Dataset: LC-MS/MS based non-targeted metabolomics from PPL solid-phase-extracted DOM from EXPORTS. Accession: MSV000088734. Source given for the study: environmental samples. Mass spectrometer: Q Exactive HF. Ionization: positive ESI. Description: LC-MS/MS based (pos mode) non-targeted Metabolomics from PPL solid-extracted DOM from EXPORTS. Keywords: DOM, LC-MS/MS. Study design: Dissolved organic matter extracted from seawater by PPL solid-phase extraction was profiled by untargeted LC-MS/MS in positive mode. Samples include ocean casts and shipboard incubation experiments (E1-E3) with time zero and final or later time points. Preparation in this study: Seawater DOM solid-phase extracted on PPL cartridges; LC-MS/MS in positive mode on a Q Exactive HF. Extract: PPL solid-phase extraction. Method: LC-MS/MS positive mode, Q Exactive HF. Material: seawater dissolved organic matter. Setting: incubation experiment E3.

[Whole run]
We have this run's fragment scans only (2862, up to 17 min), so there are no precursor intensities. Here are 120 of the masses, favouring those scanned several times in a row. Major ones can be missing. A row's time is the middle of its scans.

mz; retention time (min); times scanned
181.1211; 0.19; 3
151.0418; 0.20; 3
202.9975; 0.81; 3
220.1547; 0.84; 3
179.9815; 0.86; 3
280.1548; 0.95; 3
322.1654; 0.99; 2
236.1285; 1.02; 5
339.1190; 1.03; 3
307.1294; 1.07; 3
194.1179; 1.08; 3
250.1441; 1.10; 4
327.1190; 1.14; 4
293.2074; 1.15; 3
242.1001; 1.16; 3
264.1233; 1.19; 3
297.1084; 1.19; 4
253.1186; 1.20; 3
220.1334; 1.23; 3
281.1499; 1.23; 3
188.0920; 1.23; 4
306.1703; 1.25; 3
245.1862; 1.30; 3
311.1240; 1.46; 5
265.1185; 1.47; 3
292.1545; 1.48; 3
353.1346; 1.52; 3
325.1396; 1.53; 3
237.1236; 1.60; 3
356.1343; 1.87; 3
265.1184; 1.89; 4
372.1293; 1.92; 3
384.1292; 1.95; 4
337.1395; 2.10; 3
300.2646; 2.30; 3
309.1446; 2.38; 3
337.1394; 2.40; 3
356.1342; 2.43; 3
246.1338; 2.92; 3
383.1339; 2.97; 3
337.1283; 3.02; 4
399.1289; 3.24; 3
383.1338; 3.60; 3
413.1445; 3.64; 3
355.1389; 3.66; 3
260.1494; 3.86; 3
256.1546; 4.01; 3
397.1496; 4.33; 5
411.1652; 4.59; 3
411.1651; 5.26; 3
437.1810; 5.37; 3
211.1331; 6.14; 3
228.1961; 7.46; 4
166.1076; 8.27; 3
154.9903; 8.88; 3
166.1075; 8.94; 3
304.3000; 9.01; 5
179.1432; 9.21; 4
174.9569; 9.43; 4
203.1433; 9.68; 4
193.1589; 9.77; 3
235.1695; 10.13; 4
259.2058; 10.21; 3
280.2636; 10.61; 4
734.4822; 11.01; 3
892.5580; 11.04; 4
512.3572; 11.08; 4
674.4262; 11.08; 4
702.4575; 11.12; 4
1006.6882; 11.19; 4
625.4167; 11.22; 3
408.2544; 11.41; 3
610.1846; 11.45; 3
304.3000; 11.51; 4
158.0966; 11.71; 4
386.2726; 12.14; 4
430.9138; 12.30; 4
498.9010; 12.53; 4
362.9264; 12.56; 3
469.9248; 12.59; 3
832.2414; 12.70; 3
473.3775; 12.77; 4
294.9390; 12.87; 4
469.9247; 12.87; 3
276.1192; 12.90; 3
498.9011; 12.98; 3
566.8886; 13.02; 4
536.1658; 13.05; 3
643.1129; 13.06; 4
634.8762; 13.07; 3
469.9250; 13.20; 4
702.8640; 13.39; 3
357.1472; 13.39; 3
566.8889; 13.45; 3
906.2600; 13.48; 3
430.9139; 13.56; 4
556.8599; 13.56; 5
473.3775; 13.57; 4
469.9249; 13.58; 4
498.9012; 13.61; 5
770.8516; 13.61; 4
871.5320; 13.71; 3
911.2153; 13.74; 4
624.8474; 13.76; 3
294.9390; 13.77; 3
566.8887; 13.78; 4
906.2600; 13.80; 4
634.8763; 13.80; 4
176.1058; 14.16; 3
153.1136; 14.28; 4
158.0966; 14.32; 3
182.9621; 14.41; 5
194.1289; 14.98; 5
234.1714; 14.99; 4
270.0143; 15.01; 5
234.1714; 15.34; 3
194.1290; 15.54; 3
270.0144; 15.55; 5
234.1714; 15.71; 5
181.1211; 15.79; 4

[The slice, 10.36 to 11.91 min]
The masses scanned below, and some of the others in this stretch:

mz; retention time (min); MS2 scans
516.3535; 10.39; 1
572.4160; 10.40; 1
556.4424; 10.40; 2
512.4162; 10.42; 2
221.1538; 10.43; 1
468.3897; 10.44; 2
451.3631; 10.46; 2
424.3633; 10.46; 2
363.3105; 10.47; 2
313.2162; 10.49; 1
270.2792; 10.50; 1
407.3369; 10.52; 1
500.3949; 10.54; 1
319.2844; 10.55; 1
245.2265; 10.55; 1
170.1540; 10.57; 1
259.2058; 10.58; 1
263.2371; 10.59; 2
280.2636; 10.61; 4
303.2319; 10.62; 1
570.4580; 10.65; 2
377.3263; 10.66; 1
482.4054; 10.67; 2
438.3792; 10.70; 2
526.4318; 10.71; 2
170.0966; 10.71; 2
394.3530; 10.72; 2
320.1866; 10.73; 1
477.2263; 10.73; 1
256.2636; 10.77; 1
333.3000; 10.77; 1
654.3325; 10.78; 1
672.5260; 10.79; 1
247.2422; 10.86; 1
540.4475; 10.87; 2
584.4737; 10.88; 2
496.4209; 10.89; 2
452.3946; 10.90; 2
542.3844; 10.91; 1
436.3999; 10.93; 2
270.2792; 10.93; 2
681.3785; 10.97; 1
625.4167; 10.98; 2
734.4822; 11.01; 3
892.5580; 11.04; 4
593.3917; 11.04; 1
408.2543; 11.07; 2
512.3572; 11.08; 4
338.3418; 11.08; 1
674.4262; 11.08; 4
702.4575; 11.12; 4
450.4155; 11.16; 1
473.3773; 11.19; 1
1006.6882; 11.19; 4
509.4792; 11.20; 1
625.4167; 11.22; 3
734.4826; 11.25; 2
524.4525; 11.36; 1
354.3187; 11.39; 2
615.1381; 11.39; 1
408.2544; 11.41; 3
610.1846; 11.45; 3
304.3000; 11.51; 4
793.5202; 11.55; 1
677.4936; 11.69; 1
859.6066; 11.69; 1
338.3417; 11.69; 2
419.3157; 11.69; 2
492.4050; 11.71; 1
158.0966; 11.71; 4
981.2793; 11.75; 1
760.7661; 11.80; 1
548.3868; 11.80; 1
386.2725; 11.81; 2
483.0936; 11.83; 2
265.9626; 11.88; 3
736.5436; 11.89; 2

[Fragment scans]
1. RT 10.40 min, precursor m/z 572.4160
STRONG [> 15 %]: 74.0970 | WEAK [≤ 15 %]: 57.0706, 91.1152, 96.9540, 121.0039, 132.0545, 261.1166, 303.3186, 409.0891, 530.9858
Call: Best ion formula, uncertain: C31H58NO8+. This ion alone may not settle the call.
Assigned peaks:
  74.0970 C4H12N+
  57.0706 C4H9+

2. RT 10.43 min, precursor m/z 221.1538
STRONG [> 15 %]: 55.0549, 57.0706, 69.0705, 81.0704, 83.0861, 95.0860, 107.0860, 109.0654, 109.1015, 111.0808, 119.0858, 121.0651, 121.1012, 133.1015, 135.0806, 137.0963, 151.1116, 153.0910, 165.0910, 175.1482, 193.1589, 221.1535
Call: The ion is C14H21O2+.
Assigned peaks:
  221.1535 precursor
  193.1589 C13H21O+ (CO lost)
  175.1482 C13H19+ (CH2O2 lost)
  165.0910 C10H13O2+ (C4H8 lost)
  153.0910 C9H13O2+ (C5H8 lost)
  151.1116 C10H15O+ (C4H6O lost)
  137.0963 C9H13O+ (C5H8O lost)
  135.0806 C9H11O+ (C5H10O lost)
  133.1015 C10H13+ (C4H8O2 lost)
  121.1012 C9H13+
  121.0651 C8H9O+
  119.0858 C9H11+
  111.0808 C7H11O+
  109.1015 C8H13+
  109.0654 C7H9O+
  107.0860 C8H11+
  95.0860 C7H11+
  83.0861 C6H11+
  81.0704 C6H9+
  69.0705 C5H9+
  57.0706 C4H9+
  55.0549 C4H7+

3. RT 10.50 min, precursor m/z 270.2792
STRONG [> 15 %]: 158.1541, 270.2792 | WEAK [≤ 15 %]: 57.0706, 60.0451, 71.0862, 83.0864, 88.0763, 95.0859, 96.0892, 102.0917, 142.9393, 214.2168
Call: Ion C17H36NO+, likely [M+H]+ of C17H35NO; structure open.
Possible structures for C17H35NO [M+H]+ (probability):
  15% N-(2-ethylhexyl)-3,5,5-trimethylhexanamide, CCCCC(CC)CNC(=O)CC(C)CC(C)(C)C
  3% CCCCCCCCNC(=O)CC(C)CC(C)(C)C (in silico)
  82% other
Assigned peaks:
  270.2792 precursor
  158.1541 C9H20NO+
  102.0917 C5H12NO+
  95.0859 C7H11+
  88.0763 C4H10NO+
  71.0862 C5H11+
  60.0451 C2H6NO+
  57.0706 C4H9+

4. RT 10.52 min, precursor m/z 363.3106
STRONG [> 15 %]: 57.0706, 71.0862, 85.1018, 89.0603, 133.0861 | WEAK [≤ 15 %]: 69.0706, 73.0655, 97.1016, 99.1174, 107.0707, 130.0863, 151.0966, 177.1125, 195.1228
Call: Neutral formula C20H42O5 ([M+H]+); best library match 3,6,9,12-Tetraoxatetracosan-1-ol, SMILES CCCCCCCCCCCCOCCOCCOCCOCCO. Chain, branch and double-bond positions are not determined.
Assigned peaks:
  195.1228 C8H19O5+
  151.0966 C6H15O4+
  107.0707 C4H11O3+
  99.1174 C7H15+
  97.1016 C7H13+
  85.1018 C6H13+
  73.0655 C4H9O+
  71.0862 C5H11+
  69.0706 C5H9+
  57.0706 C4H9+

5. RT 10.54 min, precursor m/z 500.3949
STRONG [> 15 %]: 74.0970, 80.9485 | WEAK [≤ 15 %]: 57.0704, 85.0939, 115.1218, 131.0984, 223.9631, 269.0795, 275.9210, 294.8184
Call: Small ions: 74.0970 C4H12N+, 57.0704 C4H9+. Candidate ion formulas, none certain: C28H54NO6+ 0.43. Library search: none.

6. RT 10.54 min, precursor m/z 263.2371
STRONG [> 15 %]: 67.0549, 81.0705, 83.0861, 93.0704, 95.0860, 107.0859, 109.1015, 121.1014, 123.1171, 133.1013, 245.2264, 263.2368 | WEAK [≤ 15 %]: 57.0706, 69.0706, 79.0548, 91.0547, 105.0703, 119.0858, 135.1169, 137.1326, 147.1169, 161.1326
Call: The ion is C18H31O+. Likely class: Fatty Acyls.
Assigned peaks:
  263.2368 precursor
  245.2264 C18H29+ (H2O lost)
  161.1326 C12H17+
  147.1169 C11H15+
  137.1326 C10H17+
  135.1169 C10H15+
  133.1013 C10H13+
  123.1171 C9H15+
  121.1014 C9H13+
  119.0858 C9H11+
  109.1015 C8H13+
  107.0859 C8H11+
  105.0703 C8H9+
  95.0860 C7H11+
  93.0704 C7H9+
  91.0547 C7H7+
  83.0861 C6H11+
  81.0705 C6H9+
  79.0548 C6H7+
  69.0706 C5H9+
  67.0549 C5H7+
  57.0706 C4H9+

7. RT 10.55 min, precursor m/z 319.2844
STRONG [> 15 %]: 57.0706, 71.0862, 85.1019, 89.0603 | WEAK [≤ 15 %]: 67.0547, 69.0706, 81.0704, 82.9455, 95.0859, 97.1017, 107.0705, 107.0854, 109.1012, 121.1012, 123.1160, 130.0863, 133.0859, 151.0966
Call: Level 2: Triethylene Glycol Monododecyl Ether | C18H38O4 | [M+H]+ | CCCCCCCCCCCCOCCOCCOCCO Branching and double-bond position are not determined by this spectrum.
Assigned peaks:
  151.0966 C6H15O4+
  107.0705 C4H11O3+
  97.1017 C7H13+
  85.1019 C6H13+
  71.0862 C5H11+
  57.0706 C4H9+

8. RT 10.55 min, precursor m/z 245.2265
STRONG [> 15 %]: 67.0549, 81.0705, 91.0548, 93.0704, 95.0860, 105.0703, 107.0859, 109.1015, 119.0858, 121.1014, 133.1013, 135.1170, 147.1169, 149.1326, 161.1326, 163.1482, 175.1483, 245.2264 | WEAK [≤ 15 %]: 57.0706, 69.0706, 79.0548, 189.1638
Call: The ion is C18H29+.
Possible structures for C18H30O [M+H-H2O]+ (probability):
  44% octadeca-7,9,12,15-tetraen-6-ol, CCC=CCC=CCC=CC=CC(O)CCCCC
  6% octadeca-3,6,10,12-tetraen-9-ol, CCC=CCC=CCC(O)C=CC=CCCCCC
  4% octadeca-4,6,9,12-tetraen-3-ol, CCCCCC=CCC=CCC=CC=CC(O)CC
  46% other
Assigned peaks:
  245.2264 precursor
  189.1638 C14H21+ (C4H8 lost)
  175.1483 C13H19+ (C5H10 lost)
  163.1482 C12H19+ (C6H10 lost)
  161.1326 C12H17+ (C6H12 lost)
  149.1326 C11H17+ (C7H12 lost)
  147.1169 C11H15+ (C7H14 lost)
  135.1170 C10H15+
  133.1013 C10H13+
  121.1014 C9H13+
  119.0858 C9H11+
  109.1015 C8H13+
  107.0859 C8H11+
  105.0703 C8H9+
  95.0860 C7H11+
  93.0704 C7H9+
  91.0548 C7H7+
  81.0705 C6H9+
  79.0548 C6H7+
  69.0706 C5H9+
  67.0549 C5H7+
  57.0706 C4H9+

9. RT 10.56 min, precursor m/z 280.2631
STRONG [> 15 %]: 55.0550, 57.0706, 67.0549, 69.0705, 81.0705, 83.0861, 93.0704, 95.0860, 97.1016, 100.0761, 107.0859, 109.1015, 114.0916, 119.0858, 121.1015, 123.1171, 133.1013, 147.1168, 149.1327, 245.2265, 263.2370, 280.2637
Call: Tentatively the lipid FA 18:2 amide (C18H33NO, [M+H]+).
Assigned peaks:
  280.2637 precursor
  263.2370 C18H31O+ (NH3 lost)
  245.2265 C18H29+ (H2O + NH3 lost)
  149.1327 C11H17+
  147.1168 C11H15+
  133.1013 C10H13+
  123.1171 C9H15+
  121.1015 C9H13+
  119.0858 C9H11+
  114.0916 C6H12NO+
  109.1015 C8H13+
  107.0859 C8H11+
  100.0761 C5H10NO+
  97.1016 C7H13+
  95.0860 C7H11+
  93.0704 C7H9+
  83.0861 C6H11+
  81.0705 C6H9+
  69.0705 C5H9+
  67.0549 C5H7+
  57.0706 C4H9+
  55.0550 C4H7+

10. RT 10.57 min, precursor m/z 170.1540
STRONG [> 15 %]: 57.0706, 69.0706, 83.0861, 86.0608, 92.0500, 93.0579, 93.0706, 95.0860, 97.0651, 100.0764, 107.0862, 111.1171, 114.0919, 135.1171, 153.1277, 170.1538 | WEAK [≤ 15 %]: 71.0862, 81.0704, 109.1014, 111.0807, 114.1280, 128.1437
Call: The ion is C10H20NO+.
Assigned peaks:
  170.1538 precursor
  153.1277 C10H17O+ (NH3 lost)
  135.1171 C10H15+ (H2O + NH3 lost)
  128.1437 C8H18N+ (C2H2O lost)
  114.1280 C7H16N+ (C3H4O lost)
  114.0919 C6H12NO+ (C4H8 lost)
  111.1171 C8H15+ (C2H5NO lost)
  111.0807 C7H11O+ (C3H9N lost)
  109.1014 C8H13+ (C2H7NO lost)
  107.0862 C8H11+
  100.0764 C5H10NO+ (C5H10 lost)
  97.0651 C6H9O+ (C4H11N lost)
  95.0860 C7H11+ (C3H9NO lost)
  93.0706 C7H9+
  86.0608 C4H8NO+ (C6H12 lost)
  83.0861 C6H11+ (C4H9NO lost)
  81.0704 C6H9+ (C4H11NO lost)
  71.0862 C5H11+ (C5H9NO lost)
  69.0706 C5H9+
  57.0706 C4H9+

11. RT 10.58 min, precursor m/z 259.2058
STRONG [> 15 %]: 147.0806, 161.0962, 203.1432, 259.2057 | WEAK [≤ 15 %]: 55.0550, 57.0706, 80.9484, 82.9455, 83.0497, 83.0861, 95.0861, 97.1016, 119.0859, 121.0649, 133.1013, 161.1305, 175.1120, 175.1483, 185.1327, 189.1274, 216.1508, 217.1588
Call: The ion is C18H27O+.
Assigned peaks:
  259.2057 precursor
  203.1432 C14H19O+ (C4H8 lost)
  175.1483 C13H19+ (C5H8O lost)
  175.1120 C12H15O+ (C6H12 lost)
  161.0962 C11H13O+ (C7H14 lost)
  147.0806 C10H11O+
  133.1013 C10H13+
  97.1016 C7H13+
  95.0861 C7H11+
  83.0497 C5H7O+
  57.0706 C4H9+

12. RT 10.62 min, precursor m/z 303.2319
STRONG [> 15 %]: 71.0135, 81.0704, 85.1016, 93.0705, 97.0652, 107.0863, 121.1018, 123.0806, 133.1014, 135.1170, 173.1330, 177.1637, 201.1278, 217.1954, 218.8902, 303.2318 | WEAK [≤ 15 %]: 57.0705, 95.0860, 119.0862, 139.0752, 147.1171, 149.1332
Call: The ion is C20H31O2+.
Assigned peaks:
  303.2318 precursor
  217.1954 C16H25+ (C4H6O2 lost)
  201.1278 C14H17O+
  177.1637 C13H21+
  173.1330 C13H17+
  149.1332 C11H17+
  147.1171 C11H15+
  139.0752 C8H11O2+
  135.1170 C10H15+
  133.1014 C10H13+
  123.0806 C8H11O+
  121.1018 C9H13+
  119.0862 C9H11+
  107.0863 C8H11+
  97.0652 C6H9O+
  95.0860 C7H11+
  93.0705 C7H9+
  85.1016 C6H13+
  81.0704 C6H9+
  71.0135 C3H3O2+
  57.0705 C4H9+

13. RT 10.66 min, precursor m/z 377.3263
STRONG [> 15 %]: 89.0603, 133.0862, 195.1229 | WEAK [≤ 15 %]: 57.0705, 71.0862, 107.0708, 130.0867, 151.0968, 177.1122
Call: Tentatively 2-[2-[2-(2-tridecoxyethoxy)ethoxy]ethoxy]ethanol, CCCCCCCCCCCCCOCCOCCOCCOCCO or a related isomer (C21H44O5, [M+H]+). Likely class: Organooxygen compounds.
Assigned peaks:
  195.1229 C8H19O5+
  151.0968 C6H15O4+
  107.0708 C4H11O3+

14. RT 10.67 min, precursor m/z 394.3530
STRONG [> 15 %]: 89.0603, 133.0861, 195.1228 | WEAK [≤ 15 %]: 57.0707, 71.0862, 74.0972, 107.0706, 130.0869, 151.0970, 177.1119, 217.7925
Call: Appears at about the same time as scan 13, and the two masses fit one molecule, C21H44O5, as [M+H]+ there and [M+NH4]+ here. The ion is then C21H48NO5+.
Possible structures for C21H44O5 [M+NH4]+ (probability):
  13% 2-[2-[2-(2-tridecoxyethoxy)ethoxy]ethoxy]ethanol, CCCCCCCCCCCCCOCCOCCOCCOCCO
  6% 2-[2-[2-(2-tridecan-7-yloxyethoxy)ethoxy]ethoxy]ethanol, CCCCCCC(CCCCCC)OCCOCCOCCOCCO
  4% CCCCCCCCCCCC(C)OCCOCCOCCOCCO (in silico)
  77% other
Assigned peaks:
  195.1228 C8H19O5+
  151.0970 C6H15O4+
  107.0706 C4H11O3+

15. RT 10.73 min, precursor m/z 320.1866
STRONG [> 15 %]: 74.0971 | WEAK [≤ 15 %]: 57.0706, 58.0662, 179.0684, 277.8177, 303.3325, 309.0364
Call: Small ions: 74.0971 C4H12N+. Candidate ion formulas, none certain: C18H26NO4+ 0.39. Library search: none.

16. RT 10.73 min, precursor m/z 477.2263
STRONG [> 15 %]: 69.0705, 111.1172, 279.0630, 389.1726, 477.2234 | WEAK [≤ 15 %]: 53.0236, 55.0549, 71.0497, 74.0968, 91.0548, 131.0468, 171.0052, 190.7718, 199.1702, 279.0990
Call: Small ions: 111.1172 C8H15+, 91.0548 C7H7+, 74.0968 C4H12N+, 69.0705 C5H9+. No formula scored well. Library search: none.

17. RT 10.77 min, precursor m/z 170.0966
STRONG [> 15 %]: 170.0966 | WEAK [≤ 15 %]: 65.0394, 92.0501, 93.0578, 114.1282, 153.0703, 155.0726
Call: The ion is C12H12N+.
Assigned peaks:
  170.0966 precursor
  153.0703 C12H9+ (NH3 lost)
  93.0578 C6H7N+•
  92.0501 C6H6N+ (C6H6 lost)
  65.0394 C5H5+

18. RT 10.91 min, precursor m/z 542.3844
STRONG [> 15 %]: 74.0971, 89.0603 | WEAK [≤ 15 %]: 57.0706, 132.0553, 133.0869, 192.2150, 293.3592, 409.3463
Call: Candidate ion formulas, none certain: C33H52NO5+ 0.63. If C33H52NO5+: assigned product ions: 74.0971 C4H12N+, 57.0706 C4H9+. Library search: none.

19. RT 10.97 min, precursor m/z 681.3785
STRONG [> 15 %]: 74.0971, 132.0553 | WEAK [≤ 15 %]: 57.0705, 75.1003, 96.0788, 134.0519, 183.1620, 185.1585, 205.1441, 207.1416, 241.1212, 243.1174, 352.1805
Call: Small ions: 74.0971 C4H12N+, 57.0705 C4H9+. No formula scored well. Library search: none.

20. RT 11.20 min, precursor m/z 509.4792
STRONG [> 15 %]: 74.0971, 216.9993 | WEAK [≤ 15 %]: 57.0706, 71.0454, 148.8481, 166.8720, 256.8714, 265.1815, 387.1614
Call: Small ions: 74.0971 C4H12N+. Candidate ion formulas, none certain: C30H61N4O2+ 0.11. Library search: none.

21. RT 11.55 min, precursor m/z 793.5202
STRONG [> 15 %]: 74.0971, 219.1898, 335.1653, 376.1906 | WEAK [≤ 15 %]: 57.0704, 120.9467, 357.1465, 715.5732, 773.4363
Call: Small ions: 74.0971 C4H12N+, 57.0704 C4H9+. No formula scored well. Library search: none.

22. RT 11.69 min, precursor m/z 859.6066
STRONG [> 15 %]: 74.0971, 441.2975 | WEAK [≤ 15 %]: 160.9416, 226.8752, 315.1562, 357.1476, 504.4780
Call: Best ion formula, uncertain: C52H84NaO8+. This ion alone may not settle the call.

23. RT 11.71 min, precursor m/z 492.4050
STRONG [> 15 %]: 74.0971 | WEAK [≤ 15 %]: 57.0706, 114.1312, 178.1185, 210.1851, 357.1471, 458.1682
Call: Best ion formula, uncertain: C30H54NO4+. This scan alone may not settle the call.
Assigned peaks:
  210.1851 C13H24NO+
  57.0706 C4H9+

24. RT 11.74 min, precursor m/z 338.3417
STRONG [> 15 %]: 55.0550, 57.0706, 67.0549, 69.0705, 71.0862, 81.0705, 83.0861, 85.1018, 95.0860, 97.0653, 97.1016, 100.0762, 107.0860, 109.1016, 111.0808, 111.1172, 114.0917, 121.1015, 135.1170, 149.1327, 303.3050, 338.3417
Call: Ion C22H44NO+, likely [M+H]+ of C22H43NO; structure open. Likely class: Fatty Acyls.
Assigned peaks:
  338.3417 precursor
  303.3050 C22H39+ (H2O + NH3 lost)
  149.1327 C11H17+
  135.1170 C10H15+
  121.1015 C9H13+
  114.0917 C6H12NO+
  111.1172 C8H15+
  111.0808 C7H11O+
  109.1016 C8H13+
  107.0860 C8H11+
  100.0762 C5H10NO+
  97.1016 C7H13+
  97.0653 C6H9O+
  95.0860 C7H11+
  85.1018 C6H13+
  83.0861 C6H11+
  81.0705 C6H9+
  71.0862 C5H11+
  69.0705 C5H9+
  67.0549 C5H7+
  57.0706 C4H9+
  55.0550 C4H7+

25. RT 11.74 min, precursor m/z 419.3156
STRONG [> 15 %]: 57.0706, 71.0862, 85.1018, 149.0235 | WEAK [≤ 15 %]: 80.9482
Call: Ion C26H43O4+, likely [M+H]+ of C26H42O4; structure open. Likely class: Benzene and substituted derivatives.
Assigned peaks:
  149.0235 C8H5O3+
  85.1018 C6H13+
  71.0862 C5H11+
  57.0706 C4H9+

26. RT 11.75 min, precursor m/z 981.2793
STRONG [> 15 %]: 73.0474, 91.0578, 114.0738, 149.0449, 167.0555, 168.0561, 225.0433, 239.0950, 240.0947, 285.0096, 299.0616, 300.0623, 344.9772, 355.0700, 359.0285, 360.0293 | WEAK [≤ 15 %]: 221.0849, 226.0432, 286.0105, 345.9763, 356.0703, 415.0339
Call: Likely siloxane background ion.

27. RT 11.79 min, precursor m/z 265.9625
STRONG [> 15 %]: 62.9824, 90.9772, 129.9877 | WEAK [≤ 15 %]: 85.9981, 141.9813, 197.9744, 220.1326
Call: Likely inorganic or metal-containing ion.

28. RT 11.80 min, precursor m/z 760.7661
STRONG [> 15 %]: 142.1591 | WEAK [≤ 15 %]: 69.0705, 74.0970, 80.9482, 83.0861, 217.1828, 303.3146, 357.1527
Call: Small ions: 142.1591 C9H20N+, 74.0970 C4H12N+. No formula scored well. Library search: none.

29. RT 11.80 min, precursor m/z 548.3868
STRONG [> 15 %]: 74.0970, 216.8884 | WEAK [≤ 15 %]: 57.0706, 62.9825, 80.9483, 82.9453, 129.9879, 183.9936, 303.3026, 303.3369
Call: Small ions: 74.0970 C4H12N+, 57.0706 C4H9+. No formula scored well. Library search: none.

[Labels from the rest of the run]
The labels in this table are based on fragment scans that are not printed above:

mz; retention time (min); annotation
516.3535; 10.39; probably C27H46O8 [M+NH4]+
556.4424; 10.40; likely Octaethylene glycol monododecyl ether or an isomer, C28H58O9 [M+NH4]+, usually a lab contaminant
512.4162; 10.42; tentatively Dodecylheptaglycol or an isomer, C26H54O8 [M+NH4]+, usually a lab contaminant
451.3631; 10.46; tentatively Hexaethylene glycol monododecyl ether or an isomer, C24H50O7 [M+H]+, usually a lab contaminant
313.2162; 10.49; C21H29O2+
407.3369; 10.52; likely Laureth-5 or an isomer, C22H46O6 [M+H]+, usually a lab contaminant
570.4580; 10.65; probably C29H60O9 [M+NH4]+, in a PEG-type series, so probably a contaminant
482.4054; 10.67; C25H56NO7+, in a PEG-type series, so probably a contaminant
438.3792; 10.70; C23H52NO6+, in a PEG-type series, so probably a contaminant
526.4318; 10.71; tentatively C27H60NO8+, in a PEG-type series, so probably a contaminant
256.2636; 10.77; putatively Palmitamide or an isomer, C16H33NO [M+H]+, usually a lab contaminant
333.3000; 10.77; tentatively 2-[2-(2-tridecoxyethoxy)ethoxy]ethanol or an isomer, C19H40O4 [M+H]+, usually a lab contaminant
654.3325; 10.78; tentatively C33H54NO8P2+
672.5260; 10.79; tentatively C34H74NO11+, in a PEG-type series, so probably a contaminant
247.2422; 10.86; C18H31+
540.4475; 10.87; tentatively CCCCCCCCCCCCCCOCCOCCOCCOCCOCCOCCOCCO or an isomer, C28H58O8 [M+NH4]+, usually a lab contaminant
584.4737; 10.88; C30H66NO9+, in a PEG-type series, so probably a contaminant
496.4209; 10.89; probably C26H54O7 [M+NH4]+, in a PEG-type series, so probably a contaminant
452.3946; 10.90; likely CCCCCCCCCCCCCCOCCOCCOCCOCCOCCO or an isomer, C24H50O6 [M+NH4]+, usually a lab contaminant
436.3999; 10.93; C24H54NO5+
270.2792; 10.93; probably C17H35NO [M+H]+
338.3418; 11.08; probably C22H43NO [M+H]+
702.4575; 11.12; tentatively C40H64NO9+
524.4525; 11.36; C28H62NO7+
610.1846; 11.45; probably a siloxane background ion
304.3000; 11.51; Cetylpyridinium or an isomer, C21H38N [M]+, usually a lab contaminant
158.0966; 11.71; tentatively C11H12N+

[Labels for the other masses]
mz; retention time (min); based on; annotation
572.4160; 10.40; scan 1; tentatively C31H58NO8+
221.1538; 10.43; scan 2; C14H21O2+
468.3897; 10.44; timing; probably [M+NH4]+ of the molecule that gives 451.3631 (tentatively Hexaethylene glycol monododecyl ether or an isomer), usually a lab contaminant
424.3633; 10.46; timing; probably [M+NH4]+ of the molecule that gives 407.3369 (likely Laureth-5 or an isomer), usually a lab contaminant
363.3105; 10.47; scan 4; putatively 3,6,9,12-Tetraoxatetracosan-1-ol or an isomer, C20H42O5 [M+H]+, usually a lab contaminant
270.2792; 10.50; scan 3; probably C17H35NO [M+H]+
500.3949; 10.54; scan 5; unlabelled
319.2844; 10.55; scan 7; putatively Triethylene Glycol Monododecyl Ether or an isomer, C18H38O4 [M+H]+, usually a lab contaminant
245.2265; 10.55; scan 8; C18H29+
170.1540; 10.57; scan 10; C10H20NO+
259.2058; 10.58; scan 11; C18H27O+
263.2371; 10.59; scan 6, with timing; probably [M+H-NH3]+ of the molecule that gives 280.2636 (tentatively FA 18:2 amide)
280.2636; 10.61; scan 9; tentatively FA 18:2 amide, C18H33NO [M+H]+
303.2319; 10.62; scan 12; C20H31O2+
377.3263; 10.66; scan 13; tentatively 2-[2-[2-(2-tridecoxyethoxy)ethoxy]ethoxy]ethanol or an isomer, C21H44O5 [M+H]+, usually a lab contaminant
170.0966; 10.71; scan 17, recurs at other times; C12H12N+ (perhaps background, or a peak's tail)
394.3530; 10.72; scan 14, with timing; probably [M+NH4]+ of the molecule that gives 377.3263 (C21H44O5), usually a lab contaminant
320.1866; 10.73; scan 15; unlabelled
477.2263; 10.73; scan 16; unlabelled
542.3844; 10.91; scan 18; unlabelled
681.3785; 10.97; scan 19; unlabelled
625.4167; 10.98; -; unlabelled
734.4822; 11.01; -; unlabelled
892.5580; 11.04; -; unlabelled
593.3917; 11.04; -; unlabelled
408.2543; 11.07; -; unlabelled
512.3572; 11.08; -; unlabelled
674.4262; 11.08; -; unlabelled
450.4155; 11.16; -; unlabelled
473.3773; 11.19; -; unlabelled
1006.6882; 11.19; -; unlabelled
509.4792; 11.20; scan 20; unlabelled
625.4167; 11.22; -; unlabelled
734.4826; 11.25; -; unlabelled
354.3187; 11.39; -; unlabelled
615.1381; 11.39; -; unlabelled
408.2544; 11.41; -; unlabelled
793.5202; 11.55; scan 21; unlabelled
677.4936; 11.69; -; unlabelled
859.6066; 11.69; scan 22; tentatively C52H84NaO8+
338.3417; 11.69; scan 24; probably C22H43NO [M+H]+
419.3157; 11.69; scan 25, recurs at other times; probably C26H42O4 [M+H]+ (perhaps background, or a peak's tail)
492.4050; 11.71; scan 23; tentatively C30H54NO4+
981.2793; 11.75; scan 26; probably a siloxane background ion
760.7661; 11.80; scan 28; unlabelled
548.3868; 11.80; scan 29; unlabelled
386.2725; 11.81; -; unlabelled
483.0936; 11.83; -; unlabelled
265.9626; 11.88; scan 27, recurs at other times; probably an inorganic or metal-containing ion (perhaps background, or a peak's tail)
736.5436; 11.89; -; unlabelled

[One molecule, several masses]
- At 10.46 min, 2 masses probably come from one molecule, tentatively Hexaethylene glycol monododecyl ether or an isomer (C24H50O7), usually a lab contaminant: 451.3631 [M+H]+ and 468.3897 [M+NH4]+.
- At 10.52 min, 2 masses probably come from one molecule, likely Laureth-5 or an isomer (C22H46O6), usually a lab contaminant: 407.3369 [M+H]+ and 424.3633 [M+NH4]+.
- At 10.61 min, 2 masses probably come from one molecule, tentatively FA 18:2 amide (C18H33NO): 280.2636 [M+H]+ and 263.2371 [M+H-NH3]+.
- At 10.66 min, 2 masses probably come from one molecule, tentatively 2-[2-[2-(2-tridecoxyethoxy)ethoxy]ethoxy]ethanol or an isomer (C21H44O5), usually a lab contaminant: 377.3263 [M+H]+ and 394.3530 [M+NH4]+.